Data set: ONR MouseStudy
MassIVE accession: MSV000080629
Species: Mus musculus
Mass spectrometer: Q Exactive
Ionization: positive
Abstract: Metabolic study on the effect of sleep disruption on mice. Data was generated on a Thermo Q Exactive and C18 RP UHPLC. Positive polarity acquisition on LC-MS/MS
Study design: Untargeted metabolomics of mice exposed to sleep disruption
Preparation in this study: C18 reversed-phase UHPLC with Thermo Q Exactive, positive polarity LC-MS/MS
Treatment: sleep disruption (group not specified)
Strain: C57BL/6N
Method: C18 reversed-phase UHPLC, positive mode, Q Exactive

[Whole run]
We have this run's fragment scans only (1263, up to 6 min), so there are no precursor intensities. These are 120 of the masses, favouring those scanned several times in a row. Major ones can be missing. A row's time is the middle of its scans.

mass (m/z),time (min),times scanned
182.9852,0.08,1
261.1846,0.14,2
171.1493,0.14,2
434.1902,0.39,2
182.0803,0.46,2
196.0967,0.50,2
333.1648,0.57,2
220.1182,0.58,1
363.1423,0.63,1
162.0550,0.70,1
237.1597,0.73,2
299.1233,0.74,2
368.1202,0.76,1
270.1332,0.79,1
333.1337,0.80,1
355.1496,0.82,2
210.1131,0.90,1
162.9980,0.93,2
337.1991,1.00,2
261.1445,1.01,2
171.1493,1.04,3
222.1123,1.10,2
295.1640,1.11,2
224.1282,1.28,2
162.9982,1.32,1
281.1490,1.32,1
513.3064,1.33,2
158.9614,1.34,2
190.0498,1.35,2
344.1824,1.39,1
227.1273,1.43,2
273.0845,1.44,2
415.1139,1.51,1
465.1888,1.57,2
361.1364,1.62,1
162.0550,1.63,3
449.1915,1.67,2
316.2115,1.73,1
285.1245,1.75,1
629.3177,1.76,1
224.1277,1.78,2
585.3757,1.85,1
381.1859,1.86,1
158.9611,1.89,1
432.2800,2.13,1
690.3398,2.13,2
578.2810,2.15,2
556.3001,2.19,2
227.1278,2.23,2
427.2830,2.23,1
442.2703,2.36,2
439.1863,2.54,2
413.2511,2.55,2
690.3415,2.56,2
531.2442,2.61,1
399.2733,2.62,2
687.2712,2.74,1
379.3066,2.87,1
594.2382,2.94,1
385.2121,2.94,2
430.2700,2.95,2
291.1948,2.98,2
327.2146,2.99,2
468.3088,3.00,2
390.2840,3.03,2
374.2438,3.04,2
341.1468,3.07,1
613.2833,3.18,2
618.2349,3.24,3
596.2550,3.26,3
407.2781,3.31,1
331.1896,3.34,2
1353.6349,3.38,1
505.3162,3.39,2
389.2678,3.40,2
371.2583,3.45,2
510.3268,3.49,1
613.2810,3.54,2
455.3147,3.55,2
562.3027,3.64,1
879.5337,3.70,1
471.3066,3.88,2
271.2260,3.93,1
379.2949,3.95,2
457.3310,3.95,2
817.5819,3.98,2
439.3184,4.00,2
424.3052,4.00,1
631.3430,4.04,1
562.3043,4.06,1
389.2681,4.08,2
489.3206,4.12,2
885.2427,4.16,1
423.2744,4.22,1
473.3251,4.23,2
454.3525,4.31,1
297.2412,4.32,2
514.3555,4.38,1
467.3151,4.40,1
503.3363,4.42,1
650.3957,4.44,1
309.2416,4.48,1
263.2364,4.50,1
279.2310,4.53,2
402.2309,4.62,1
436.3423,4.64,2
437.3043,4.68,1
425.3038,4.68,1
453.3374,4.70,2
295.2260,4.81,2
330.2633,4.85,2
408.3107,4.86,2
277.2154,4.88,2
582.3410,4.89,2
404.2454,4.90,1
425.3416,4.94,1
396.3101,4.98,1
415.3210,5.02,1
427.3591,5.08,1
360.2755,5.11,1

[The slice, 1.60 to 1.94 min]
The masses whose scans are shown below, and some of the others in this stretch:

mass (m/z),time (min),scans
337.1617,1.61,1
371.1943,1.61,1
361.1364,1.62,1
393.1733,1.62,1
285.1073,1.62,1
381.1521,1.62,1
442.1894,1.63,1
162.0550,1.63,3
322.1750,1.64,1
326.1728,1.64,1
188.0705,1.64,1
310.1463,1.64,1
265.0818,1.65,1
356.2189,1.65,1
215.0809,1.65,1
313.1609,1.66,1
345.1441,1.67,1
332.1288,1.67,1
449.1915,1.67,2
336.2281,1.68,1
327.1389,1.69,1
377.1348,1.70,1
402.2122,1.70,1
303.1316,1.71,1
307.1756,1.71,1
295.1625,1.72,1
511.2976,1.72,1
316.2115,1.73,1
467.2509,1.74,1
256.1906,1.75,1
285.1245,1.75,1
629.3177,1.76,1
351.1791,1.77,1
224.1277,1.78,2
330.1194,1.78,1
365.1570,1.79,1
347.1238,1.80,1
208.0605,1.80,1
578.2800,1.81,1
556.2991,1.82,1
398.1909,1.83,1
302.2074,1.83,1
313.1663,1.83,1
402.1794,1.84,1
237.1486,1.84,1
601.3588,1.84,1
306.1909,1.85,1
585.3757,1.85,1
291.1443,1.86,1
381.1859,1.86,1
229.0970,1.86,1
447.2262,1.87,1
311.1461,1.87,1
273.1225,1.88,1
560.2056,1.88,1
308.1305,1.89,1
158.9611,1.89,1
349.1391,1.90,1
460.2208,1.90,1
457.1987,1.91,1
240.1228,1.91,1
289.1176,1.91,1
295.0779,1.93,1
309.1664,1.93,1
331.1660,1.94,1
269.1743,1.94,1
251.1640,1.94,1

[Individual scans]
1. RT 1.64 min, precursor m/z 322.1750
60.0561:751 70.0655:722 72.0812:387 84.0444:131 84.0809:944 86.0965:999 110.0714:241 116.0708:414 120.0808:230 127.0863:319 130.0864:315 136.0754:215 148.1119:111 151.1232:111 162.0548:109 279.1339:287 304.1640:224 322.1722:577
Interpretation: Precursor loses H2O to 304.1640. Peaks explained: 86.0965 C5H12N+, 84.0809 C5H10N+. Best ion formula, uncertain: C14H25N3NaO4+.

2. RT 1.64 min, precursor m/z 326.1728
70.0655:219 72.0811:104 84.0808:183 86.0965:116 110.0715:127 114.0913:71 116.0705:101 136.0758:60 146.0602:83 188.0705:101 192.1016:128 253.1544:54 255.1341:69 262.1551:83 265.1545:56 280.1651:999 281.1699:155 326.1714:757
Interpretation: Assigned product ions: 280.1651 C14H22N3O3+, 192.1016 C11H14NO2+, 110.0715 C5H8N3+, 86.0965 C5H12N+, 84.0808 C5H10N+, 70.0655 C4H8N+. Ion C15H24N3O5+, likely [M+H]+ of C15H23N3O5; structure open.

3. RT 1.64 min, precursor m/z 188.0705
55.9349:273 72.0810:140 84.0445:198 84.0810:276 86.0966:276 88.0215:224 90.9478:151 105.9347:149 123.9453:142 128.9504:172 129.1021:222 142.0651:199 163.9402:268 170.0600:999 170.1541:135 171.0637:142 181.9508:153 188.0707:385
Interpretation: Precursor loses H2O to 170.0600, CH2O2 to 142.0651. Assigned ions: 170.0600 C11H8NO+, 142.0651 C10H8N+, 84.0445 C4H6NO+. Composition C11H10NO2+; not identified further. May be an in-source fragment.

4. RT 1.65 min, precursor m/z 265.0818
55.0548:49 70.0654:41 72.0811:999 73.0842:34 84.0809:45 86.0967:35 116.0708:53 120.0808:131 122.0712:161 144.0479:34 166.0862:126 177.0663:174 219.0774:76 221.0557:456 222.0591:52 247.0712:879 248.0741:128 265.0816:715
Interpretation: Precursor loses H2O to 247.0712. Assigned product ions: 247.0712 C12H11N2O4+, 221.0557 C10H9N2O4+. Best ion formula, uncertain: C12H13N2O5+.

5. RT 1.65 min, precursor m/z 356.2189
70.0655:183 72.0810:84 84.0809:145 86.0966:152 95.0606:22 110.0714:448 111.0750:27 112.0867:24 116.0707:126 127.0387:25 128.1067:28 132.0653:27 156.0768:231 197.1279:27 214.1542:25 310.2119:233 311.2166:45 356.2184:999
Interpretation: Ion C17H30N3O5+, likely [M+H]+ of C17H29N3O5; structure open. Likely class: Carboxylic acids and derivatives. This scan alone may not settle the call.

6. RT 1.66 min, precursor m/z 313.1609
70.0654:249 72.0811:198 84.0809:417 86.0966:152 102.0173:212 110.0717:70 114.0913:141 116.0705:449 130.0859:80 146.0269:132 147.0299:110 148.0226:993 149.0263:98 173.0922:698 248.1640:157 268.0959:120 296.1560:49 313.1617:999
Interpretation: Fragments with one fitting formula: 116.0705 C5H10NO2+, 86.0966 C5H12N+, 84.0809 C5H10N+, 72.0811 C4H10N+, 70.0654 C4H8N+. Commonly read as 86.0966 (leucine or isoleucine immonium), 84.0809 (lysine or pipecolate immonium), 70.0654 (proline immonium), though other structures fit. No confident formula. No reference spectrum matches.

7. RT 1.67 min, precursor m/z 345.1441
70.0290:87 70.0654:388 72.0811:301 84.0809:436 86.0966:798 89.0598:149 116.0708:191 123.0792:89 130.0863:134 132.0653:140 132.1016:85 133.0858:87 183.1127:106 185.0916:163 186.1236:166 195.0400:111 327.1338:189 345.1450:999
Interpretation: Precursor loses H2O to 327.1338. Best ion formula, uncertain: C18H21N2O5+. This spectrum alone may not be enough to confirm it.
Chance of each structure for C18H20N2O5 [M+H]+: Tyr-Tyr, NC(Cc1ccc(O)cc1)C(=O)NC(Cc1ccc(O)cc1)C(=O)O, p=0.53; none of these, p=0.47

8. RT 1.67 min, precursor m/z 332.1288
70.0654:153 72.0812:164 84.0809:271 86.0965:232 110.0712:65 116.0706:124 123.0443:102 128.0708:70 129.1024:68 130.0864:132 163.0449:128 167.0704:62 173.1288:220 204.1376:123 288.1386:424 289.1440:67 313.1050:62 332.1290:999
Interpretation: Precursor loses CO2 to 288.1386. Fragments with one fitting formula: 116.0706 C5H10NO2+, 86.0965 C5H12N+, 84.0809 C5H10N+, 72.0812 C4H10N+, 70.0654 C4H8N+. Commonly read as 86.0965 (leucine or isoleucine immonium), 84.0809 (lysine or pipecolate immonium), 70.0654 (proline immonium), though other structures fit. No confident formula. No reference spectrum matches.

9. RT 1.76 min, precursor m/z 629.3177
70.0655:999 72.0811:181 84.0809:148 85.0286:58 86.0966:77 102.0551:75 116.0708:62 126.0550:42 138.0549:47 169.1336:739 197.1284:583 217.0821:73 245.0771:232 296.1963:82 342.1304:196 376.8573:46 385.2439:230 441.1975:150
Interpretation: Fragments: 342.1304 C14H20N3O7+, 197.1284 C10H17N2O2+, 169.1336 C9H17N2O+, 70.0655 C4H8N+. Ion C27H45N6O11+, likely [M+H]+ of C27H44N6O11; structure open. Likely class: Polypeptides.
Chance of each structure for C27H44N6O11 [M+H]+: CC(NC(=O)C(NC(=O)C(NC(=O)C1CCCN1C(=O)C(CCC(=O)O)NC(=O)C(N)CC(=O)O)C(C)C)C(C)C)C(=O)O (in silico), p=0.13; none of these, p=0.87

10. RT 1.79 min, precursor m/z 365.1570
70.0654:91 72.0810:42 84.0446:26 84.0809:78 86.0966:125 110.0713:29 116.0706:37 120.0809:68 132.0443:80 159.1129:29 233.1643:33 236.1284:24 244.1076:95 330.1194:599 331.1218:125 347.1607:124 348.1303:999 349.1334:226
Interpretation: Fragment formulas: 348.1303 C15H18N5O5+, 330.1194 C15H16N5O4+, 244.1076 C13H14N3O2+, 132.0443 C8H6NO+, 86.0966 C5H12N+, 70.0654 C4H8N+. Composition C15H21N6O5+; not identified further.

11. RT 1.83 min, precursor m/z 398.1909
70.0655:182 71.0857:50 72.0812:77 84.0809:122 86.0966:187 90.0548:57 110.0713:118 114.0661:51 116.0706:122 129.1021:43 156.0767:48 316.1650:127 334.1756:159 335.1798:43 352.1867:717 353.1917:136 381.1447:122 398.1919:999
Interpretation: Precursor loses CH2O2 to 352.1867, CH2O2 + H2O to 334.1756. Best ion formula, uncertain: C18H28N3O7+.

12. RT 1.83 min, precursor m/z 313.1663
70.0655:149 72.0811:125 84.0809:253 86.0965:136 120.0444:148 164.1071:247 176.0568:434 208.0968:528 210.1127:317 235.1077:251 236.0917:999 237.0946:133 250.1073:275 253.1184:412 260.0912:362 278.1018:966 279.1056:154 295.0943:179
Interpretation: Fragments with one fitting formula: 86.0965 C5H12N+, 84.0809 C5H10N+, 72.0811 C4H10N+, 70.0655 C4H8N+. Commonly read as 84.0809 (lysine or pipecolate immonium), though other structures fit. No confident formula. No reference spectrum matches.

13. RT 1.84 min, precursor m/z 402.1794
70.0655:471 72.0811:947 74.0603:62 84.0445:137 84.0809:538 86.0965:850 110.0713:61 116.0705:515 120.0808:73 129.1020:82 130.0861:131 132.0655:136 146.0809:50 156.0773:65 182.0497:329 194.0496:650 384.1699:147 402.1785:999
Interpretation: Precursor loses H2O to 384.1699. Fragments with one fitting formula: 116.0705 C5H10NO2+, 86.0965 C5H12N+, 84.0809 C5H10N+, 72.0811 C4H10N+, 70.0655 C4H8N+. Commonly read as 86.0965 (leucine or isoleucine immonium), 84.0809 (lysine or pipecolate immonium), 70.0655 (proline immonium), though other structures fit. No confident formula. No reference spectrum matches.

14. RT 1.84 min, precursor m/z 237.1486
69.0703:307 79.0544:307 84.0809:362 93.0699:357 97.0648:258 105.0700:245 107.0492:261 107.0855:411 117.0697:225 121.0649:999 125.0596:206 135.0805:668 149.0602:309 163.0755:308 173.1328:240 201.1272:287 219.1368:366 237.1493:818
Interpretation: Precursor loses 2 H2O to 201.1272, CH2O2 + H2O to 173.1328. Fragments with one fitting formula: 107.0855 C8H11+, 93.0699 C7H9+, 84.0809 C5H10N+, 79.0544 C6H7+, 69.0703 C5H9+. Commonly read as 84.0809 (lysine or pipecolate immonium), though other structures fit. No confident formula. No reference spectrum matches.

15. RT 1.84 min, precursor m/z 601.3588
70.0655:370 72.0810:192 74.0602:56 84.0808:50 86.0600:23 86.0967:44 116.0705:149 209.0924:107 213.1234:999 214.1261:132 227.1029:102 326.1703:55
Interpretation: Peaks explained: 213.1234 C10H17N2O3+, 72.0810 C4H10N+, 70.0655 C4H8N+. Best ion formula, uncertain: C27H49N6O9+.

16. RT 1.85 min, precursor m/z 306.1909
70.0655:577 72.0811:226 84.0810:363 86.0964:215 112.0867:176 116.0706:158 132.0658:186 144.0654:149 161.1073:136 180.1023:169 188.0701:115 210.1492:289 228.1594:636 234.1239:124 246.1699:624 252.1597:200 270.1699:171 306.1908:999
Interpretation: Precursor loses 2 H2O to 270.1699, 3 H2O to 252.1597, C2H4O2 to 246.1699. Assigned ions: 246.1699 C12H24NO4+, 228.1594 C12H22NO3+, 210.1492 C12H20NO2+, 84.0810 C5H10N+, 72.0811 C4H10N+, 70.0655 C4H8N+. Ion C14H28NO6+, likely [M+H]+ of C14H27NO6; structure open.

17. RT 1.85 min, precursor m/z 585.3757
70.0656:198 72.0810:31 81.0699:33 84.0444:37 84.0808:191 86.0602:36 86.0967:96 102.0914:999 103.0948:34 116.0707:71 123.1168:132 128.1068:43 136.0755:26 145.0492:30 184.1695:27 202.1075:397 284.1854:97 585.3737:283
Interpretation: Fragments with one fitting formula: 123.1168 C9H15+, 116.0707 C5H10NO2+, 86.0967 C5H12N+, 84.0808 C5H10N+, 70.0656 C4H8N+. Commonly read as 84.0808 (lysine or pipecolate immonium), 70.0656 (proline immonium), though other structures fit. No confident formula. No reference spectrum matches.

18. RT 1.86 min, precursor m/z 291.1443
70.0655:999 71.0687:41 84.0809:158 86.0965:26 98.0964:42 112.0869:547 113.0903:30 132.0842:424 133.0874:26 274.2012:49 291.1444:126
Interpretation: Fragments with one fitting formula: 84.0809 C5H10N+, 70.0655 C4H8N+. Commonly read as 84.0809 (lysine or pipecolate immonium), 70.0655 (proline immonium), though other structures fit. No confident formula. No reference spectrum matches.

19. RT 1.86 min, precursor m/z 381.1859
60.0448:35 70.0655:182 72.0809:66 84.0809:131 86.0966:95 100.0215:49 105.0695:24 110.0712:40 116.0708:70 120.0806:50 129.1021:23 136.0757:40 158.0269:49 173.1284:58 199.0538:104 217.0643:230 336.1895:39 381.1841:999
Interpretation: Fragments with one fitting formula: 116.0708 C5H10NO2+, 86.0966 C5H12N+, 84.0809 C5H10N+, 72.0809 C4H10N+, 70.0655 C4H8N+. Commonly read as 86.0966 (leucine or isoleucine immonium), 84.0809 (lysine or pipecolate immonium), 70.0655 (proline immonium), though other structures fit. No confident formula. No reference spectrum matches.

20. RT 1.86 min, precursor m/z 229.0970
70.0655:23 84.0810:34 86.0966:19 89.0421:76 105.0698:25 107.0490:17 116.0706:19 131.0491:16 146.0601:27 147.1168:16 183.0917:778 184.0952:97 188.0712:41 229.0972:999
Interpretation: Precursor loses CH2O2 to 183.0917. Best ion formula, uncertain: C13H13N2O2+.
Chance of each structure for C13H12N2O2 [M+H]+: CC1=NC(C(=O)O)Cc2c1[nH]c1ccccc21, p=0.32; none of these, p=0.68

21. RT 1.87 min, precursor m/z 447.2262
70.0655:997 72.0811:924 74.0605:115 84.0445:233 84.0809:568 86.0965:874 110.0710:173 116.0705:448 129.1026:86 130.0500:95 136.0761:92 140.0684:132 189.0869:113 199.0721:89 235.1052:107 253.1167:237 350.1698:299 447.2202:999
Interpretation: Fragments with one fitting formula: 116.0705 C5H10NO2+, 86.0965 C5H12N+, 84.0809 C5H10N+, 72.0811 C4H10N+, 70.0655 C4H8N+. Commonly read as 86.0965 (leucine or isoleucine immonium), 84.0809 (lysine or pipecolate immonium), 70.0655 (proline immonium), though other structures fit. No confident formula. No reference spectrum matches.

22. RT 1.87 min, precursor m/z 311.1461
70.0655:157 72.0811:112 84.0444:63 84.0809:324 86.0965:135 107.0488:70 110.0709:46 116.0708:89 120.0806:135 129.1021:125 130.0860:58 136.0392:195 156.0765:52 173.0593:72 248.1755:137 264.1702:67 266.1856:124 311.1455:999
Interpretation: Best ion formula, uncertain: C12H19N6O4+. This spectrum alone may not be enough to confirm it.

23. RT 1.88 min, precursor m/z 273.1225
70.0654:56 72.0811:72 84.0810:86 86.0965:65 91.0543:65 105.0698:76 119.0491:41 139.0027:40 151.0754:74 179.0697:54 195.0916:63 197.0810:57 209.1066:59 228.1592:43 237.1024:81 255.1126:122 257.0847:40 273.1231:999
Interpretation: Precursor loses H2O to 255.1126, 2 H2O to 237.1024, CH2O2 + H2O to 209.1066. Fragments: 255.1126 C15H15N2O2+, 237.1024 C15H13N2O+, 84.0810 C5H10N+. Ion C15H17N2O3+, likely [M+H]+ of C15H16N2O3; structure open.
Chance of each structure for C15H16N2O3 [M+H]+: 4-(9H-Pyrido[3,4-b]indol-1-yl)-1,2,4-butanetriol, OCC(O)CC(O)c1nccc2c1[nH]c1ccccc12, p=0.13; OCC(O)C(O)Cc1nccc2c1[nH]c1ccccc12 (in silico), p=0.05; none of these, p=0.82

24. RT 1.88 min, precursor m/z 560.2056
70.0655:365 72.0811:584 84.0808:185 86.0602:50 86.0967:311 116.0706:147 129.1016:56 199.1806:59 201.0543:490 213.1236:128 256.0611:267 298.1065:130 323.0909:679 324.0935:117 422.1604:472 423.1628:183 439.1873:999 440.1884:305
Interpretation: Fragments with one fitting formula: 116.0706 C5H10NO2+, 86.0967 C5H12N+, 84.0808 C5H10N+, 72.0811 C4H10N+, 70.0655 C4H8N+. Commonly read as 86.0967 (leucine or isoleucine immonium), 84.0808 (lysine or pipecolate immonium), 70.0655 (proline immonium), though other structures fit. No confident formula. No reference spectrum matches.

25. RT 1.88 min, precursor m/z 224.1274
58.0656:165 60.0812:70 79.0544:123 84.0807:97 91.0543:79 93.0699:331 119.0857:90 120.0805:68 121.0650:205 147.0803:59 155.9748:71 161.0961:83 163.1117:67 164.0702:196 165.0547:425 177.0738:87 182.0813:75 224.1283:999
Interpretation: Precursor loses C3H6 to 182.0813, C3H9N to 165.0547. Fragments: 165.0547 C9H9O3+, 121.0650 C8H9O+, 93.0699 C7H9+. Best ion formula, uncertain: C12H18NO3+.

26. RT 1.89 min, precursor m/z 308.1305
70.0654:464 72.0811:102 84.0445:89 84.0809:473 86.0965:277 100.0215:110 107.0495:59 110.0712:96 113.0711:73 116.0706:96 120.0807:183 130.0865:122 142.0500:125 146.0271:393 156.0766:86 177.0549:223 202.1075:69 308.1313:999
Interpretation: Fragments with one fitting formula: 142.0500 C6H8NO3+, 120.0807 C8H10N+, 86.0965 C5H12N+, 84.0809 C5H10N+, 70.0654 C4H8N+. Commonly read as 120.0807 (phenylalanine immonium), 86.0965 (leucine or isoleucine immonium), 84.0809 (lysine or pipecolate immonium), though other structures fit. Tentative formulas, best first: C16H22NO3S+, score 0.26. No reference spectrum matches.

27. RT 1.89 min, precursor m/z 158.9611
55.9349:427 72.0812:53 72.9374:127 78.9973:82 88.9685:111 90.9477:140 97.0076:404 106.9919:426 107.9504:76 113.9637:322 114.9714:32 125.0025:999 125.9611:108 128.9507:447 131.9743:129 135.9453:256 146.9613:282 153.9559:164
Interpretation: Reads as inorganic or metal-containing ion.

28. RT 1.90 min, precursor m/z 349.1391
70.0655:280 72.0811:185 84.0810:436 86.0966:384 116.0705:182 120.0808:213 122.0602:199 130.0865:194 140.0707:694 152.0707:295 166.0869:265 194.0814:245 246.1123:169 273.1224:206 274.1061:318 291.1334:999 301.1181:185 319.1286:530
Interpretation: Precursor loses CH2O to 319.1286, C2H5NO2 to 274.1061. Fragments with one fitting formula: 120.0808 C8H10N+, 86.0966 C5H12N+, 84.0810 C5H10N+, 72.0811 C4H10N+, 70.0655 C4H8N+. Commonly read as 120.0808 (phenylalanine immonium), 86.0966 (leucine or isoleucine immonium), 84.0810 (lysine or pipecolate immonium), though other structures fit. Tentative formulas, best first: C17H21N2O6+, score 0.44. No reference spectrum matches.

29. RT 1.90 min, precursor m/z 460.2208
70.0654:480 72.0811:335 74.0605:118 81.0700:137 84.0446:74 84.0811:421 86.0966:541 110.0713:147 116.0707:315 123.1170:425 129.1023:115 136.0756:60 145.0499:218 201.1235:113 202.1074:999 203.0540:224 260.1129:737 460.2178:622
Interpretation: Best ion formula, uncertain: C25H31N3NaO4+. This scan alone may not settle the call.
Chance of each structure for C25H31N3O4 [M+Na]+: Dicoumaroyl Spermidine, O=C(C=Cc1ccc(O)cc1)NCCCCNCCCNC(=O)C=Cc1ccc(O)cc1, p=0.10; O=C1CC(c2ccc(O)cc2)NCCCN(C(=O)C=Cc2ccc(O)cc2)CCCCN1, p=0.09; Lunarine, O=C1CCC23C=CC(=O)NCCCCNCCCNC(=O)C=Cc4ccc(c2c4)OC3C1, p=0.06; none of these, p=0.75

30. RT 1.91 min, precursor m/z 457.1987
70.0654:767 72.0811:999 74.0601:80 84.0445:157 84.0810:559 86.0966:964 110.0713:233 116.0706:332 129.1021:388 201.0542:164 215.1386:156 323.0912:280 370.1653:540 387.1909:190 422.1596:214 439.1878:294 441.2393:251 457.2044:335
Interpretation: Precursor loses H2O to 439.1878. Fragments with one fitting formula: 116.0706 C5H10NO2+, 86.0966 C5H12N+, 84.0810 C5H10N+, 72.0811 C4H10N+, 70.0654 C4H8N+. Commonly read as 86.0966 (leucine or isoleucine immonium), 84.0810 (lysine or pipecolate immonium), 70.0654 (proline immonium), though other structures fit. Tentative formulas, best first: C24H29N2O7+, score 0.15. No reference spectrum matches.

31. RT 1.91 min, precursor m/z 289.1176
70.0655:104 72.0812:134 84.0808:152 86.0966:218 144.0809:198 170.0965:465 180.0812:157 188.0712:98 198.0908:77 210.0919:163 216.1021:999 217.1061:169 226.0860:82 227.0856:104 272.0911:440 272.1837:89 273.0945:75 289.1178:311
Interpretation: Precursor loses NH3 to 272.0911. Peaks explained: 216.1021 C13H14NO2+, 170.0965 C12H12N+. Tentatively O=C(O)CCC1NC(C(=O)O)Cc2c1[nH]c1ccccc21 (C15H16N2O4, [M+H]+). Likely class: Harmala alkaloids.
Chance of each structure for C15H16N2O4 [M+H]+: O=C(O)CCC1NC(C(=O)O)Cc2c1[nH]c1ccccc21, p=0.54; O=C(O)CCC1(C(=O)O)NCCc2c1[nH]c1ccccc21, p=0.04; none of these, p=0.42

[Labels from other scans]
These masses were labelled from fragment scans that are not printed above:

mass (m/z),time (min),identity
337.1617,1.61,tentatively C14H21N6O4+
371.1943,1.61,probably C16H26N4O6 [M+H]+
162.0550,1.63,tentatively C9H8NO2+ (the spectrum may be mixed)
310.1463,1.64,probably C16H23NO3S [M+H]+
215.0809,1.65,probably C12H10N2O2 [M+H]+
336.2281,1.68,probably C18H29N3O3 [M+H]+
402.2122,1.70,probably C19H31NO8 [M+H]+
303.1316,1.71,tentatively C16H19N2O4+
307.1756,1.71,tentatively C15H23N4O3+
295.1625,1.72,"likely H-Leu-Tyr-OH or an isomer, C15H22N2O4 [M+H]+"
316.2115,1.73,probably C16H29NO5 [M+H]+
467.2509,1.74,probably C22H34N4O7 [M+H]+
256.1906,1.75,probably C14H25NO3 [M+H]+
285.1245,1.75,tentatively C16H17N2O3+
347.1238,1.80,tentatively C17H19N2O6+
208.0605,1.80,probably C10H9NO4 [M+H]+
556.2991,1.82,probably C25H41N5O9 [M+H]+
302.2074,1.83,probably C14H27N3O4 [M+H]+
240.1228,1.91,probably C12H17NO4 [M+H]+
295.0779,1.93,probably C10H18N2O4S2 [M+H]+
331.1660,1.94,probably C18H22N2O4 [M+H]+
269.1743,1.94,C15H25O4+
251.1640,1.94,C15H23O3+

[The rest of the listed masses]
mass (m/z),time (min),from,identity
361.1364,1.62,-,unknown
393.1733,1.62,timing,probably [M+Na]+ of the molecule that gives 371.1943 (C16H26N4O6)
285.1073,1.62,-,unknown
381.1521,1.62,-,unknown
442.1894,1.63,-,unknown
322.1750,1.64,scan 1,tentatively C14H25N3NaO4+
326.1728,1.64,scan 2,probably C15H23N3O5 [M+H]+
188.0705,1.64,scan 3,probably C11H10NO2+
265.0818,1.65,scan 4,tentatively C12H13N2O5+
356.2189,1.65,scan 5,probably C17H29N3O5 [M+H]+
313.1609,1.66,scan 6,unknown
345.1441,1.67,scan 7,tentatively C18H21N2O5+
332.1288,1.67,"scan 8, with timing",probably [M+Na]+ of the molecule that gives 310.1463 (C16H23NO3S)
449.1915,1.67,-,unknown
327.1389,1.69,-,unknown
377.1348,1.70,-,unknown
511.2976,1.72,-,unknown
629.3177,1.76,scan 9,probably C27H44N6O11 [M+H]+
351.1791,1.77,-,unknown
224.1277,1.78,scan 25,tentatively C12H18NO3+
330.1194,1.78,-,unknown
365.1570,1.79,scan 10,C15H21N6O5+
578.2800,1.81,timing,probably [M+Na]+ of the molecule that gives 556.2991 (C25H41N5O9)
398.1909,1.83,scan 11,tentatively C18H28N3O7+
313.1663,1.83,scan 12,unknown
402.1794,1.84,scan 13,unknown
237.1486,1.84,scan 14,unknown
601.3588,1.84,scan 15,tentatively C27H49N6O9+
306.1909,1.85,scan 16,probably C14H27NO6 [M+H]+
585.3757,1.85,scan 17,unknown
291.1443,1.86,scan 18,unknown
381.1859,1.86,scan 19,unknown
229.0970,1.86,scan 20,tentatively C13H13N2O2+
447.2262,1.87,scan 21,unknown
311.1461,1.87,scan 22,tentatively C12H19N6O4+
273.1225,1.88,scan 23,probably C15H16N2O3 [M+H]+
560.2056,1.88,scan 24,unknown
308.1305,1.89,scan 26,unknown
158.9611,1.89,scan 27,probably an inorganic or metal-containing ion
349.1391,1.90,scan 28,unknown
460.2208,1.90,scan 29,tentatively C25H31N3NaO4+
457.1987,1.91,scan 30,unknown
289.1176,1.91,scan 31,"tentatively O=C(O)CCC1NC(C(=O)O)Cc2c1[nH]c1ccccc21, C15H16N2O4 [M+H]+"
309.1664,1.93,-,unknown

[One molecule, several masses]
- At 1.61 min, 2 masses probably come from one molecule, C16H26N4O6: 371.1943 [M+H]+ and 393.1733 [M+Na]+.
- At 1.64 min, 2 masses probably come from one molecule, C16H23NO3S: 310.1463 [M+H]+ and 332.1288 [M+Na]+.
- At 1.82 min, 2 masses probably come from one molecule, C25H41N5O9: 556.2991 [M+H]+ and 578.2800 [M+Na]+.